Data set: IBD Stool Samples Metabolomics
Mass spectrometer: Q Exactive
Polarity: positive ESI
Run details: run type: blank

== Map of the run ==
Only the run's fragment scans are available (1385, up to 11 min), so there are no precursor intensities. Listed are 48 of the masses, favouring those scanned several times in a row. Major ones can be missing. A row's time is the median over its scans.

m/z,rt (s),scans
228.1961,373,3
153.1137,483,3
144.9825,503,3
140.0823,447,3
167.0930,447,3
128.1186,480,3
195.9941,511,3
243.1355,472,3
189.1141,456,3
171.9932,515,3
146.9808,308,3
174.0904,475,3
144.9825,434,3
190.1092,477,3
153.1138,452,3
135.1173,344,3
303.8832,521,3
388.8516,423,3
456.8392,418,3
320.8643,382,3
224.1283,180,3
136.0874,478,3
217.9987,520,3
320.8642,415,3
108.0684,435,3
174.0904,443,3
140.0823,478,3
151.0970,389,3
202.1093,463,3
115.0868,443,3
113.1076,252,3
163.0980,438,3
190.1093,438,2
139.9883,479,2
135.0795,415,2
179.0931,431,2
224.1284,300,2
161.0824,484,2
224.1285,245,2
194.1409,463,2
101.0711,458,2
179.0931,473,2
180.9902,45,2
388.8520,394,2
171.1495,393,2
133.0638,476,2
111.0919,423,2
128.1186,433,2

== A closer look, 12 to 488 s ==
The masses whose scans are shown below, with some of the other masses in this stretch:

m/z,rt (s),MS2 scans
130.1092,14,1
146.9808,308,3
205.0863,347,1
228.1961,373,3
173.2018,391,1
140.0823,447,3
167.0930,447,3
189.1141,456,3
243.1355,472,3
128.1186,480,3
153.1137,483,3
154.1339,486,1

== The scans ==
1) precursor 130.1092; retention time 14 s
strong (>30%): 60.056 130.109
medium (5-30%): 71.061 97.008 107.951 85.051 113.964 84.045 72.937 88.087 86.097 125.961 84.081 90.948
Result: C4H12N5+; most likely C4H11N5 as [M+H]+. No structure assigned. Confidence 0.99. Class: Organonitrogen compounds.
Peak formulas, by exact mass:
  130.109 precursor
  88.087 C3H10N3+
  71.061 C3H7N2+

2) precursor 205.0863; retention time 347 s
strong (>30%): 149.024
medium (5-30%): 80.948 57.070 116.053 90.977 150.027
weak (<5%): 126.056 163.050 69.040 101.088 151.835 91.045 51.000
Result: Composition C12H13O3+; not identified further. Confidence 0.95.
Peak formulas, by exact mass:
  149.024 C8H5O3+
  57.070 C4H9+
Ranked candidates for C12H14O4 [M+H-H2O]+:
  0.25 Diethyl phthalate, CCOC(=O)c1ccccc1C(=O)OCC
  0.09 Monobutyl phthalate, CCCCOC(=O)c1ccccc1C(=O)O
  0.66 other

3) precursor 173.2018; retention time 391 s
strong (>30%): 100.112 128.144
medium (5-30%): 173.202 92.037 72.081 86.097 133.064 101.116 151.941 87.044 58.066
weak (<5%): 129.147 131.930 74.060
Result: C10H25N2+; most likely C10H24N2 as [M+H]+. No structure assigned. Confidence 0.97. Class: Organonitrogen compounds.
Peak formulas, by exact mass:
  173.202 precursor
  128.144 C8H18N+
  100.112 C6H14N+
  86.097 C5H12N+
  72.081 C4H10N+
  58.066 C3H8N+
Ranked candidates for C10H24N2 [M+H]+:
  0.14 1-N,1-N,3-N-triethylbutane-1,3-diamine, CCNC(C)CCN(CC)CC
  0.86 other

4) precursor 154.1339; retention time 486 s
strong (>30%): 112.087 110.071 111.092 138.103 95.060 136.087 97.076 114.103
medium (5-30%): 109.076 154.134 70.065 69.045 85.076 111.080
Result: Composition C8H16N3+; not identified further. Confidence 1.00.
Peak formulas, by exact mass:
  154.134 precursor
  138.103 C7H12N3+
  114.103 C5H12N3+
  112.087 C5H10N3+
  111.092 C6H11N2+
  110.071 C5H8N3+
  109.076 C6H9N2+
  97.076 C5H9N2+
  95.060 C5H7N2+
  85.076 C4H9N2+
  70.065 C4H8N+
  69.045 C3H5N2+

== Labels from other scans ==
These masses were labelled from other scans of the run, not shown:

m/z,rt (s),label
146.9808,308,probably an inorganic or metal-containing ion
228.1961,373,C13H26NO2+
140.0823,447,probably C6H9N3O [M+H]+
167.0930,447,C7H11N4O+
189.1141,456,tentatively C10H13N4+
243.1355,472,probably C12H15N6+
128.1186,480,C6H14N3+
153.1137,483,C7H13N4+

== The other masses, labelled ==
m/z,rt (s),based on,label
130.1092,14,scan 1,probably C4H11N5 [M+H]+
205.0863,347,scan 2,C12H13O3+
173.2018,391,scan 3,probably C10H24N2 [M+H]+
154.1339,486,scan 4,C8H16N3+